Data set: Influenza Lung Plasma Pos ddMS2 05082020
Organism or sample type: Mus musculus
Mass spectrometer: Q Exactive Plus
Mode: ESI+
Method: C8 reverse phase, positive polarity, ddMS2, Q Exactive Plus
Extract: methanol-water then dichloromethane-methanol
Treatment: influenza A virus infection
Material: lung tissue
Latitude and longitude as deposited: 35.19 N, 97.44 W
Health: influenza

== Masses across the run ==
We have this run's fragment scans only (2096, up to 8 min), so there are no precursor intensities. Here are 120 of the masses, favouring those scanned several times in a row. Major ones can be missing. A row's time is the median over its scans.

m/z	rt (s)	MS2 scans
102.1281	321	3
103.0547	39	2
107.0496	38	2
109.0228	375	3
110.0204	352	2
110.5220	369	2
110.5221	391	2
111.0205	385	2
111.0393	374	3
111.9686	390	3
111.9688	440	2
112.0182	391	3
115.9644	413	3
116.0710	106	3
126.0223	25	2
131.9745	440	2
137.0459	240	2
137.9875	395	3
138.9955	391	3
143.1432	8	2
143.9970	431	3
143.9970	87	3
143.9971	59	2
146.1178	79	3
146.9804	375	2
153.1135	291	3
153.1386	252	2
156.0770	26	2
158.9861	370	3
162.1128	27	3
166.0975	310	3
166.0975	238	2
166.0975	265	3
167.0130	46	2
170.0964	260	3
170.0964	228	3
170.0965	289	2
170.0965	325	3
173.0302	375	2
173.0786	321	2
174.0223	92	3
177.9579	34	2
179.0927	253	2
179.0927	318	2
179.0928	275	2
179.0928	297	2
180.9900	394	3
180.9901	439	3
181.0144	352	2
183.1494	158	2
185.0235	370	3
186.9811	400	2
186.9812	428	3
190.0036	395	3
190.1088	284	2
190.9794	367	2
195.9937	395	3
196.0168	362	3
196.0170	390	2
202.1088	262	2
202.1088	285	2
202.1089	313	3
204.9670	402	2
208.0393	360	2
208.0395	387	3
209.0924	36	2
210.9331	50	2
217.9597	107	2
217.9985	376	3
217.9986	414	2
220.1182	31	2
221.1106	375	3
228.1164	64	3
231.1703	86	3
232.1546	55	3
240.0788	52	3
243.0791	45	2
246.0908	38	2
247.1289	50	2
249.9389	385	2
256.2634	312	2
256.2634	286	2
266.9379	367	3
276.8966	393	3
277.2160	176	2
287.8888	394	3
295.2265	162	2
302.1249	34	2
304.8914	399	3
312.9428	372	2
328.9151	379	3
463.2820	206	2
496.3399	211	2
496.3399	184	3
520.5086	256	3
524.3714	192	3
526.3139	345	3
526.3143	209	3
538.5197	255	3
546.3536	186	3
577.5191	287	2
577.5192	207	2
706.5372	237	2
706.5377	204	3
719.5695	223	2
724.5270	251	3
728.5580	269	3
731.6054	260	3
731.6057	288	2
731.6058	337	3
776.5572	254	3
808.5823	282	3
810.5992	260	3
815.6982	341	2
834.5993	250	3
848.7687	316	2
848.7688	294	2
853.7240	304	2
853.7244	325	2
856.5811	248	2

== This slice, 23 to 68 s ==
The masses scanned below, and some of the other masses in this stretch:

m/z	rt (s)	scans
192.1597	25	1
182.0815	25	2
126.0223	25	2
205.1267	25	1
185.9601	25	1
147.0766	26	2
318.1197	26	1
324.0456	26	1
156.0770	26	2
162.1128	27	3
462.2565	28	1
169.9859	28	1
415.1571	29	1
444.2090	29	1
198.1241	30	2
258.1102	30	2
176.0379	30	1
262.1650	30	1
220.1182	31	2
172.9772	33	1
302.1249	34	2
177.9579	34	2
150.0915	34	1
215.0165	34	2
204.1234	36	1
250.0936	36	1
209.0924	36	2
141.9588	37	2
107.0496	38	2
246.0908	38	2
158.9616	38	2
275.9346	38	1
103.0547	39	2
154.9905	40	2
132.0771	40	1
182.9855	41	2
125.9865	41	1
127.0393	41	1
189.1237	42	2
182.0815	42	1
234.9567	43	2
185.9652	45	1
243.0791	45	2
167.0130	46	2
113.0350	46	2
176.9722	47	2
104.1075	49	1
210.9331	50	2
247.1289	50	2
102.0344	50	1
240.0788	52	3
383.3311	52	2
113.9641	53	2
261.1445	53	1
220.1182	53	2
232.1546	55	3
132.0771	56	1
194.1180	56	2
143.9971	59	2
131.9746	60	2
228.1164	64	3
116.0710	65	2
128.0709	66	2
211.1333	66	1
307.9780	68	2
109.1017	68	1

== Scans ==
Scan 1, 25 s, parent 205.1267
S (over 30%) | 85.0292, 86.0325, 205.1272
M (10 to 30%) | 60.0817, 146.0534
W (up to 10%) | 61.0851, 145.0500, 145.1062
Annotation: The ion is C9H18NO4+. Estimated probability 0.98. Likely class: Carboxylic acids and derivatives. The selected precursor is its M+1 isotope peak.

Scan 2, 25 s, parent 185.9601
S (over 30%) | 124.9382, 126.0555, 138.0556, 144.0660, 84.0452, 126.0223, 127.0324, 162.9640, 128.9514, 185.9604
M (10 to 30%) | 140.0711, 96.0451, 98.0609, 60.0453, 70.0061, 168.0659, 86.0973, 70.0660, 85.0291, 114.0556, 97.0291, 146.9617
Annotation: Not annotated.

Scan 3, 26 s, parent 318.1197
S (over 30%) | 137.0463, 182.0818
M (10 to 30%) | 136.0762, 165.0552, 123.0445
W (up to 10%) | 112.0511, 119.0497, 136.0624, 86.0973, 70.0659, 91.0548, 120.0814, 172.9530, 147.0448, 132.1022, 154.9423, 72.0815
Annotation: Ion formula probably C13H20NO8+. Possibly formed in the source. Estimated probability 0.67.
Peaks: 70.0659 C4H8N+; 86.0973 C5H12N+; 91.0548 C7H7+; 119.0497 C8H7O+ (C5H13NO7 lost); 120.0814 C8H10N+ (C5H10O8 lost); 123.0445 C7H7O2+ (C6H13NO6 lost); 136.0762 C8H10NO+ (C5H10O7 lost); 137.0463 C4H9O5+ (C9H11NO3 lost); 165.0552 C9H9O3+ (C4H11NO5 lost); 182.0818 C9H12NO3+ (C4H8O5 lost)

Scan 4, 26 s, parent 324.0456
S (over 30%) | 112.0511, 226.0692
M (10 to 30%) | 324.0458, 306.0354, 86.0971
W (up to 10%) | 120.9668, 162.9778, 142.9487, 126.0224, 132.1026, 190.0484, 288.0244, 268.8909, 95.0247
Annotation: Tentatively N-Acetyl-D-Glucosamine 6-Phosphate, CC(=O)NC1C(O)OC(COP(=O)(O)O)C(O)C1O (C8H16NO9P, [M+Na]+). Estimated probability 0.51.
Candidates for C8H16NO9P [M+Na]+, with the chance of each: N-Acetyl-D-Glucosamine 6-Phosphate, CC(=O)NC1C(O)OC(COP(=O)(O)O)C(O)C1O (0.51); none of these (0.49)
Peaks: 86.0971 C5H12N+; 132.1026 C6H14NO2+ (C2H2NaO7P lost); 162.9778 C2H5NaO5P+ (C6H11NO4 lost); 226.0692 C8H13NNaO5+ (H3PO4 lost); 306.0354 C8H14NNaO8P+ (H2O lost); 324.0458 C8H16NNaO9P+ precursor

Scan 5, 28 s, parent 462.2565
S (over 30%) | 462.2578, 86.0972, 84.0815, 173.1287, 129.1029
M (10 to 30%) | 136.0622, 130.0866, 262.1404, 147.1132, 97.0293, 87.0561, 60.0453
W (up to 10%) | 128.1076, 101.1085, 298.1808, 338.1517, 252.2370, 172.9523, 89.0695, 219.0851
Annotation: Ion C19H36N5O8+, likely [M+H]+ of C19H35N5O8; structure open. Estimated probability 0.97. Likely class: Polypeptides.
Candidates for C19H35N5O8 [M+H]+, with the chance of each: CC(C)CC(NC(=O)C(N)CO)C(=O)NC(CC(=O)O)C(=O)NC(CCCCN)C(=O)O (in silico) (0.08); CCC(C)C(NC(=O)C(N)CO)C(=O)NC(CC(=O)O)C(=O)NC(CCCCN)C(=O)O (in silico) (0.05); none of these (0.87)
Peaks: 60.0453 C2H6NO+; 84.0815 C5H10N+; 86.0972 C5H12N+; 87.0561 C3H7N2O+; 97.0293 C5H5O2+; 101.1085 C5H13N2+; 128.1076 C7H14NO+; 129.1029 C6H13N2O+; 130.0866 C6H12NO2+; 147.1132 C6H15N2O2+; 173.1287 C8H17N2O2+; 262.1404 C10H20N3O5+; 462.2578 C19H36N5O8+ precursor

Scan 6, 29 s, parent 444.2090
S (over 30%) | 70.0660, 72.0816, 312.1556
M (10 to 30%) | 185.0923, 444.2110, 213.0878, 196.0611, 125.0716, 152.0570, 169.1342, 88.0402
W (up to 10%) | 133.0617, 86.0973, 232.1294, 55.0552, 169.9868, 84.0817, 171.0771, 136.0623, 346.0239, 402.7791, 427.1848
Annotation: Ion C18H30N5O8+, likely [M+H]+ of C18H29N5O8; structure open. Estimated probability 0.98.
Candidates for C18H29N5O8 [M+H]+, with the chance of each: CC(C)C(NC(=O)C1CCCN1C(=O)C(N)CC(=O)O)C(=O)NC(CC(N)=O)C(=O)O (in silico) (0.18); none of these (0.82)
Peaks: 55.0552 C4H7+; 70.0660 C4H8N+; 72.0816 C4H10N+; 84.0817 C5H10N+; 86.0973 C5H12N+; 88.0402 C3H6NO2+; 125.0716 C6H9N2O+; 133.0617 C4H9N2O3+; 136.0623 C5H6N5+; 169.1342 C9H17N2O+; 171.0771 C7H11N2O3+; 185.0923 C8H13N2O3+; 196.0611 C9H10NO4+; 213.0878 C9H13N2O4+; 444.2110 C18H30N5O8+ precursor

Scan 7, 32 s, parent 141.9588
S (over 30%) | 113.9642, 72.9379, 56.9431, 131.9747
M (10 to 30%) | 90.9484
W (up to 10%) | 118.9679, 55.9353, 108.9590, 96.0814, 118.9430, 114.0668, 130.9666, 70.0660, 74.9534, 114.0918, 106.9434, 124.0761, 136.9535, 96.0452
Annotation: Likely inorganic or metal-containing ion. Estimated probability 0.80.

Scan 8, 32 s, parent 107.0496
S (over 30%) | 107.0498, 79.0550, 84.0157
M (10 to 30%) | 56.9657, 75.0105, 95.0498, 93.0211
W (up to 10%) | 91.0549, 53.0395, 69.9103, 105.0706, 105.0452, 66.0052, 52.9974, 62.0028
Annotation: The ion is C7H7O+.

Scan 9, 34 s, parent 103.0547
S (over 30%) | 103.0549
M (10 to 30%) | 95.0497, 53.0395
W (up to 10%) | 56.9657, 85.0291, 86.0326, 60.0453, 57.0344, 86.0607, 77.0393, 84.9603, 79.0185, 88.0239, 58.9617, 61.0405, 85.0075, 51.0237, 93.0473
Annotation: The ion is C8H7+. A better scan would help confirm this.

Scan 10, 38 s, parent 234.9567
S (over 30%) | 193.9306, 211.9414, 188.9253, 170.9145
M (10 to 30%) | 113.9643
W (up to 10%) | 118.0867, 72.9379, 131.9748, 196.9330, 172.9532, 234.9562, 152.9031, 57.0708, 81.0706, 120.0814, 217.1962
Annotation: Likely inorganic or metal-containing ion. Estimated probability 0.80.

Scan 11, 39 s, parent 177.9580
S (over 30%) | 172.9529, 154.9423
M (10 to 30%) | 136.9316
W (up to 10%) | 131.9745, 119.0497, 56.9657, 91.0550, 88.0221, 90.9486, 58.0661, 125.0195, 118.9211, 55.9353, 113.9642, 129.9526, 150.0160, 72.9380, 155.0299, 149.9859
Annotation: Likely inorganic or metal-containing ion. Estimated probability 0.80.

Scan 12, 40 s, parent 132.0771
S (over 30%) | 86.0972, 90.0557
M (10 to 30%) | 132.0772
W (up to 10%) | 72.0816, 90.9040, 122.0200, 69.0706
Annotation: The ion is C4H10N3O2+. Much of the strong signal is not assigned to this ion.

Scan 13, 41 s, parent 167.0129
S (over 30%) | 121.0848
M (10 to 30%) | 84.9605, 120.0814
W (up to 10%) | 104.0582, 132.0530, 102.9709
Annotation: Likely inorganic or metal-containing ion. A better scan would help confirm this. Estimated probability 0.78.

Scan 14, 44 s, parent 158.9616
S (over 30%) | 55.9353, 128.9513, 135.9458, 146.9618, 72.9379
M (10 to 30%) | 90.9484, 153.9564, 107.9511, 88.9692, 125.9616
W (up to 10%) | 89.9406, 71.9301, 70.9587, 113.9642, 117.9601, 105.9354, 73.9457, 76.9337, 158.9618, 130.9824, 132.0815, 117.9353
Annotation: Likely salt cluster ion. Estimated probability 0.80.

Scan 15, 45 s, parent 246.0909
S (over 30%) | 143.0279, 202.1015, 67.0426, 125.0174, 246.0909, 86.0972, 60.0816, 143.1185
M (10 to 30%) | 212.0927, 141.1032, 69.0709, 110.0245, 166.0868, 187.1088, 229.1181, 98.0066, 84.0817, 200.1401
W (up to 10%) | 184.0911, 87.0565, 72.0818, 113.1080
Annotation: Ion C9H16N3O3S+, likely [M]+ of C9H16N3O3S; structure open. Estimated probability 0.77. Likely class: Carboxylic acids and derivatives.
Candidates, with the chance of each: C[N+](C)(C)C(C(=O)[O-])C(O)c1c[nH]c(=S)[nH]1 as [M+H]+ (0.27); C[N+](C)(C)C(Cc1cnc(SO)[nH]1)C(=O)O as [M]+ (0.21); none of these (0.52)
Peaks: 60.0816 C3H10N+ (C6H6N2O3S lost); 69.0709 C5H9+ (C4H7N3O3S lost); 72.0818 C4H10N+ (C5H6N2O3S lost); 84.0817 C5H10N+ (C4H6N2O3S lost); 86.0972 C5H12N+ (C4H4N2O3S lost); 87.0565 C3H7N2O+ (C6H9NO2S lost); 98.0066 C4H4NS+ (C5H12N2O3 lost); 110.0245 C5H4NO2+ (C4H12N2OS lost); 113.1080 C6H13N2+ (C3H3NO3S lost); 125.0174 C5H5N2S+ (C4H11NO3 lost); 141.1032 C7H13N2O+ (C2H3NO2S lost); 143.0279 C5H7N2OS+ (C4H9NO2 lost); 143.1185 C7H15N2O+ (C2HNO2S lost); 166.0868 C9H12NO2+ (H4N2OS lost); 184.0911 C8H14N3S+ (CH2O3 lost); 187.1088 C8H15N2O3+ (CHNS lost); 202.1015 C8H16N3OS+ (CO2 lost); 246.0909 C9H16N3O3S+ precursor

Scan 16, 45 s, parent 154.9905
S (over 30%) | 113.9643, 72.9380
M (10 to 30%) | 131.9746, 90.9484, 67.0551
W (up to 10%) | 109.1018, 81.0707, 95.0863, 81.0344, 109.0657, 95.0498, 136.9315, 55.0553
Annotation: Likely inorganic or metal-containing ion. Estimated probability 0.80.

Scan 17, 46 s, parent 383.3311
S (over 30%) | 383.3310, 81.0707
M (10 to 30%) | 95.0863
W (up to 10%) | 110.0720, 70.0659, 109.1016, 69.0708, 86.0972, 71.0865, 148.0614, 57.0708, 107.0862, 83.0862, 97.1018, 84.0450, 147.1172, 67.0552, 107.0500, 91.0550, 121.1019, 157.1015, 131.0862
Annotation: Small ions: 157.1015 C12H13+, 147.1172 C11H15+, 131.0862 C10H11+, 121.1019 C9H13+, 110.0720 C5H8N3+, 109.1016 C8H13+, 107.0862 C8H11+, 107.0500 C7H7O+, 97.1018 C7H13+, 95.0863 C7H11+, 91.0550 C7H7+, 86.0972 C5H12N+, 84.0450 C4H6NO+, 83.0862 C6H11+, 81.0707 C6H9+, 71.0865 C5H11+, 70.0659 C4H8N+, 69.0708 C5H9+, 67.0552 C5H7+, 57.0708 C4H9+. Commonly read as 110.0720 (histidine immonium), 91.0550 (benzyl or tropylium), 86.0972 (leucine or isoleucine immonium), though other structures fit.

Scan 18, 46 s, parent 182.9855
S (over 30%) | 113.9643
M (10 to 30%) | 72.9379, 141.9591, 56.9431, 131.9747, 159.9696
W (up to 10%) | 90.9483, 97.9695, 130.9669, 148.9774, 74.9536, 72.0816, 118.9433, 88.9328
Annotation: Likely inorganic or metal-containing ion. Estimated probability 0.80.

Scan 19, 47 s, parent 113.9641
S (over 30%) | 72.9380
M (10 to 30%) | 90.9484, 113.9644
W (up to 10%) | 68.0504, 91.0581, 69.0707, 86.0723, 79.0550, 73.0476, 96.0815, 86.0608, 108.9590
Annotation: Probably not a sample metabolite as such: iron adduct ion, FeC2H4NO+. Estimated probability 0.97.

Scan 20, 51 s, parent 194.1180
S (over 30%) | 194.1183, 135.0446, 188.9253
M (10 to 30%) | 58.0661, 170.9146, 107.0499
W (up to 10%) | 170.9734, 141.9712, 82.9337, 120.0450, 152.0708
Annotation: [M]+ of C11H16NO2; a weak lead is (4-carboxyphenyl)methyl-trimethylazanium, C[N+](C)(C)Cc1ccc(C(=O)O)cc1 or something close to it. Estimated probability 0.51.
Candidates for C11H16NO2 [M]+, with the chance of each: (4-carboxyphenyl)methyl-trimethylazanium, C[N+](C)(C)Cc1ccc(C(=O)O)cc1 (0.45); (3-carboxyphenyl)methyl-trimethylazanium, C[N+](C)(C)Cc1cccc(C(=O)O)c1 (0.03); none of these (0.52)
Peaks: 58.0661 C3H8N+ (C8H8O2 lost); 107.0499 C7H7O+ (C4H9NO lost); 135.0446 C8H7O2+ (C3H9N lost); 194.1183 C11H16NO2+ precursor

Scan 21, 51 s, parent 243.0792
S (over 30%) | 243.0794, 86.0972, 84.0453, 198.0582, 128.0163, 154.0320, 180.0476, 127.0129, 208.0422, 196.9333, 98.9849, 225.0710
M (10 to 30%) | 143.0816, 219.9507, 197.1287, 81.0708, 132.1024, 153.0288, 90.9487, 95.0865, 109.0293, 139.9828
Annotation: Probably not a sample metabolite as such: iron adduct ion, FeC9H19N2O2+. A better scan would help confirm this. Estimated probability 0.87.

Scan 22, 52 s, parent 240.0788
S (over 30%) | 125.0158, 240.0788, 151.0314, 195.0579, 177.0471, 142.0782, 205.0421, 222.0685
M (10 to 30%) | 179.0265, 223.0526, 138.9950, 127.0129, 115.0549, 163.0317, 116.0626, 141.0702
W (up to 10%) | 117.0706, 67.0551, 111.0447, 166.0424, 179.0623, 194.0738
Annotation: Tentatively Hydroxynorketamine, NC1(c2ccccc2Cl)CCCC(O)C1=O (C12H14ClNO2, [M+H]+). Estimated probability 0.69. Likely class: Benzene and substituted derivatives.
Candidates for C12H14ClNO2 [M+H]+, with the chance of each: Hydroxynorketamine, NC1(c2ccccc2Cl)CCCC(O)C1=O (0.69); 2-amino-2-(2-chlorophenyl)-5-hydroxycyclohexan-1-one, NC1(c2ccccc2Cl)CCC(O)CC1=O (0.08); none of these (0.23)
Peaks: 67.0551 C5H7+ (C7H8ClNO2 lost); 111.0447 C6H7O2+ (C6H8ClN lost); 115.0549 C9H7+ (C3H8ClNO2 lost); 116.0626 C9H8+•; 117.0706 C9H9+ (C3H6ClNO2 lost); 125.0158 C7H6Cl+ (C5H9NO2 lost); 138.9950 C7H4ClO+ (C5H11NO lost); 141.0702 C11H9+; 142.0782 C11H10+•; 151.0314 C9H8Cl+ (C3H7NO2 lost); 163.0317 C10H8Cl+ (C2H7NO2 lost); 166.0424 C9H9ClN+ (C3H6O2 lost); 177.0471 C11H10Cl+ (CH5NO2 lost); 179.0265 C10H8ClO+ (C2H7NO lost); 179.0623 C11H12Cl+ (CH3NO2 lost); 194.0738 C11H13ClN+ (CH2O2 lost); 195.0579 C11H12ClO+ (CH3NO lost); 205.0421 C12H10ClO+ (H2O + NH3 lost); 222.0685 C12H13ClNO+ (H2O lost); 223.0526 C12H12ClO2+ (NH3 lost); 240.0788 C12H15ClNO2+ precursor

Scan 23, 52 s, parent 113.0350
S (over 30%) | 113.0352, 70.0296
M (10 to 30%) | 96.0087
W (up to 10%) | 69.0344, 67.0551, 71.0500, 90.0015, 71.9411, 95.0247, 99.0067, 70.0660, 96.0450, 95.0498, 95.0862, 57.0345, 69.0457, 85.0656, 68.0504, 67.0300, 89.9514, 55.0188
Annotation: Likely Uracil, O=c1cc[nH]c(=O)[nH]1 (C4H4N2O2, [M+H]+). Estimated probability 0.77. Likely class: Diazines.
Candidates for C4H4N2O2 [M+H]+, with the chance of each: Uracil, O=c1cc[nH]c(=O)[nH]1 (0.77); none of these (0.23)
Peaks: 57.0345 C3H5O+ (CN2O lost); 69.0457 C3H5N2+ (CO2 lost); 70.0296 C3H4NO+ (HNCO lost); 95.0247 C4H3N2O+ (H2O lost); 96.0087 C4H2NO2+ (NH3 lost); 113.0352 C4H5N2O2+ precursor

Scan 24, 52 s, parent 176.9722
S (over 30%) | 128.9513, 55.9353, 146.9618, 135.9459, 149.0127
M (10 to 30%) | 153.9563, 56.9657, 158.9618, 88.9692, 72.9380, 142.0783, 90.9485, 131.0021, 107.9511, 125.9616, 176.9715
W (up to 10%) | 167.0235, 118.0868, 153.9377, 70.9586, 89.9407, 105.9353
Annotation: Likely inorganic or metal-containing ion. Estimated probability 0.80.

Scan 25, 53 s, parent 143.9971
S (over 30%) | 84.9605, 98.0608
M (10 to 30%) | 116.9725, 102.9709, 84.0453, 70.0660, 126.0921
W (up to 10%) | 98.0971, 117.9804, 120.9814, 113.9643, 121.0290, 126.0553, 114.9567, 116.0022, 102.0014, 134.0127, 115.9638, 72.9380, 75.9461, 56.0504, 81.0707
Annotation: Probably not a sample metabolite as such: calcium adduct ion, CaC4H5N2Na+. A better scan would help confirm this. Estimated probability 0.78.

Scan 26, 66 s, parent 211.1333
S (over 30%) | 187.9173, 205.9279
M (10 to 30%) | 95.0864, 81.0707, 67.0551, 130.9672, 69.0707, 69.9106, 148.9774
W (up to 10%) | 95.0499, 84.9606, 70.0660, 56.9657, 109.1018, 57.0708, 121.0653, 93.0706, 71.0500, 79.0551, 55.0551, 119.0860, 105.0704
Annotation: Ion C12H19O3+, likely [M+H]+ of C12H18O3; structure open. Much of the strong signal is not assigned to this ion.

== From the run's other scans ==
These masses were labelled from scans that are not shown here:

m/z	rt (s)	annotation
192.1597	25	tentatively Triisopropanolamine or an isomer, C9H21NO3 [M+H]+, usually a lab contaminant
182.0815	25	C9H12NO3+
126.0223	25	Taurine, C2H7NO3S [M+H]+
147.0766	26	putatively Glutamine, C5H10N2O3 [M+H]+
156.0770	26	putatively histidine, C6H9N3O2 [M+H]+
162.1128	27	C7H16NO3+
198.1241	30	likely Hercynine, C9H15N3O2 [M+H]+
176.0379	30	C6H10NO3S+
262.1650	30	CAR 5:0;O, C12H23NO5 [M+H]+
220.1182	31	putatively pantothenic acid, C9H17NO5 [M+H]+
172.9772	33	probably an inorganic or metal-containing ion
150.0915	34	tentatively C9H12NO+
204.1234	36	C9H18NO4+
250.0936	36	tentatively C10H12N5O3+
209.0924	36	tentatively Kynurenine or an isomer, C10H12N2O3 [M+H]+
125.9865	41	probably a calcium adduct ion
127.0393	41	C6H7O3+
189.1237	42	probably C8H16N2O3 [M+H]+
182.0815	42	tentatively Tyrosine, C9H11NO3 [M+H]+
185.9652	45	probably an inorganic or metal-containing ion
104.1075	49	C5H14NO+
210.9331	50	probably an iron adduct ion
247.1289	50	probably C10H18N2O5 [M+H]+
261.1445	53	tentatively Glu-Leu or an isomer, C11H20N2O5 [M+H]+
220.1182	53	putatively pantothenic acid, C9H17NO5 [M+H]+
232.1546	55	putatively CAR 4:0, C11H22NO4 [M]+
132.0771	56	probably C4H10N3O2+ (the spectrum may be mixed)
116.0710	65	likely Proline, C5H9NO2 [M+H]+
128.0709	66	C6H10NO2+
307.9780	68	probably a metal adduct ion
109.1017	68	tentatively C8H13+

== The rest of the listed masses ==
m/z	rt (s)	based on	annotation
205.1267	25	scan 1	perhaps an isotope peak of C9H18NO4+
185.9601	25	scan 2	unassigned
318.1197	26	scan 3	tentatively C13H20NO8+
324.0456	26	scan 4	tentatively N-Acetyl-D-Glucosamine 6-Phosphate, C8H16NO9P [M+Na]+
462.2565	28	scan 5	probably C19H35N5O8 [M+H]+
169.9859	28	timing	probably [M+2Na-H]+ of the molecule that gives 126.0223 (Taurine)
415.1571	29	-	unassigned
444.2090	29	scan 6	probably C18H29N5O8 [M+H]+
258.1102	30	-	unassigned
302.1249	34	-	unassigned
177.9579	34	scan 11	probably an inorganic or metal-containing ion
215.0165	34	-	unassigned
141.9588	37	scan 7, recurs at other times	probably an inorganic or metal-containing ion (perhaps background, or a peak's tail)
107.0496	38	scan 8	probably C7H7O+
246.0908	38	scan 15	probably C9H16N3O3S [M]+
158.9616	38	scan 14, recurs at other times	probably a salt cluster ion (perhaps background, or a peak's tail)
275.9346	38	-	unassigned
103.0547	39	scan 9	probably C8H7+
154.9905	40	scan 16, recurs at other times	probably an inorganic or metal-containing ion (perhaps background, or a peak's tail)
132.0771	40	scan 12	probably C4H10N3O2+ (the spectrum may be mixed)
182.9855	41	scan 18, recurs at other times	probably an inorganic or metal-containing ion (perhaps background, or a peak's tail)
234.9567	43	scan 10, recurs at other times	probably an inorganic or metal-containing ion (perhaps background, or a peak's tail)
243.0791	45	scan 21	probably an iron adduct ion
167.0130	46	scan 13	probably an inorganic or metal-containing ion
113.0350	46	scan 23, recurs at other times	likely Uracil, C4H4N2O2 [M+H]+ (perhaps background, or a peak's tail)
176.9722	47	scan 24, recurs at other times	probably an inorganic or metal-containing ion (perhaps background, or a peak's tail)
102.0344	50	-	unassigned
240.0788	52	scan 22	tentatively Hydroxynorketamine, C12H14ClNO2 [M+H]+
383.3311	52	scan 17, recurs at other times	unassigned (perhaps background, or a peak's tail)
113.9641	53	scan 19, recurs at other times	probably an iron adduct ion (perhaps background, or a peak's tail)
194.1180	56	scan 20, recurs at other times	tentatively (4-carboxyphenyl)methyl-trimethylazanium or an isomer, C11H16NO2 [M]+, usually a lab contaminant (perhaps background, or a peak's tail)
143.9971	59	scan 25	probably a calcium adduct ion
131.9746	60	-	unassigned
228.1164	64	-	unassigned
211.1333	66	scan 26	probably C12H18O3 [M+H]+ (the spectrum may be mixed)

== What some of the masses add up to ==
- At 25 s, 2 masses probably come from one molecule, Taurine (C2H7NO3S): 126.0223 [M+H]+ and 169.9859 [M+2Na-H]+.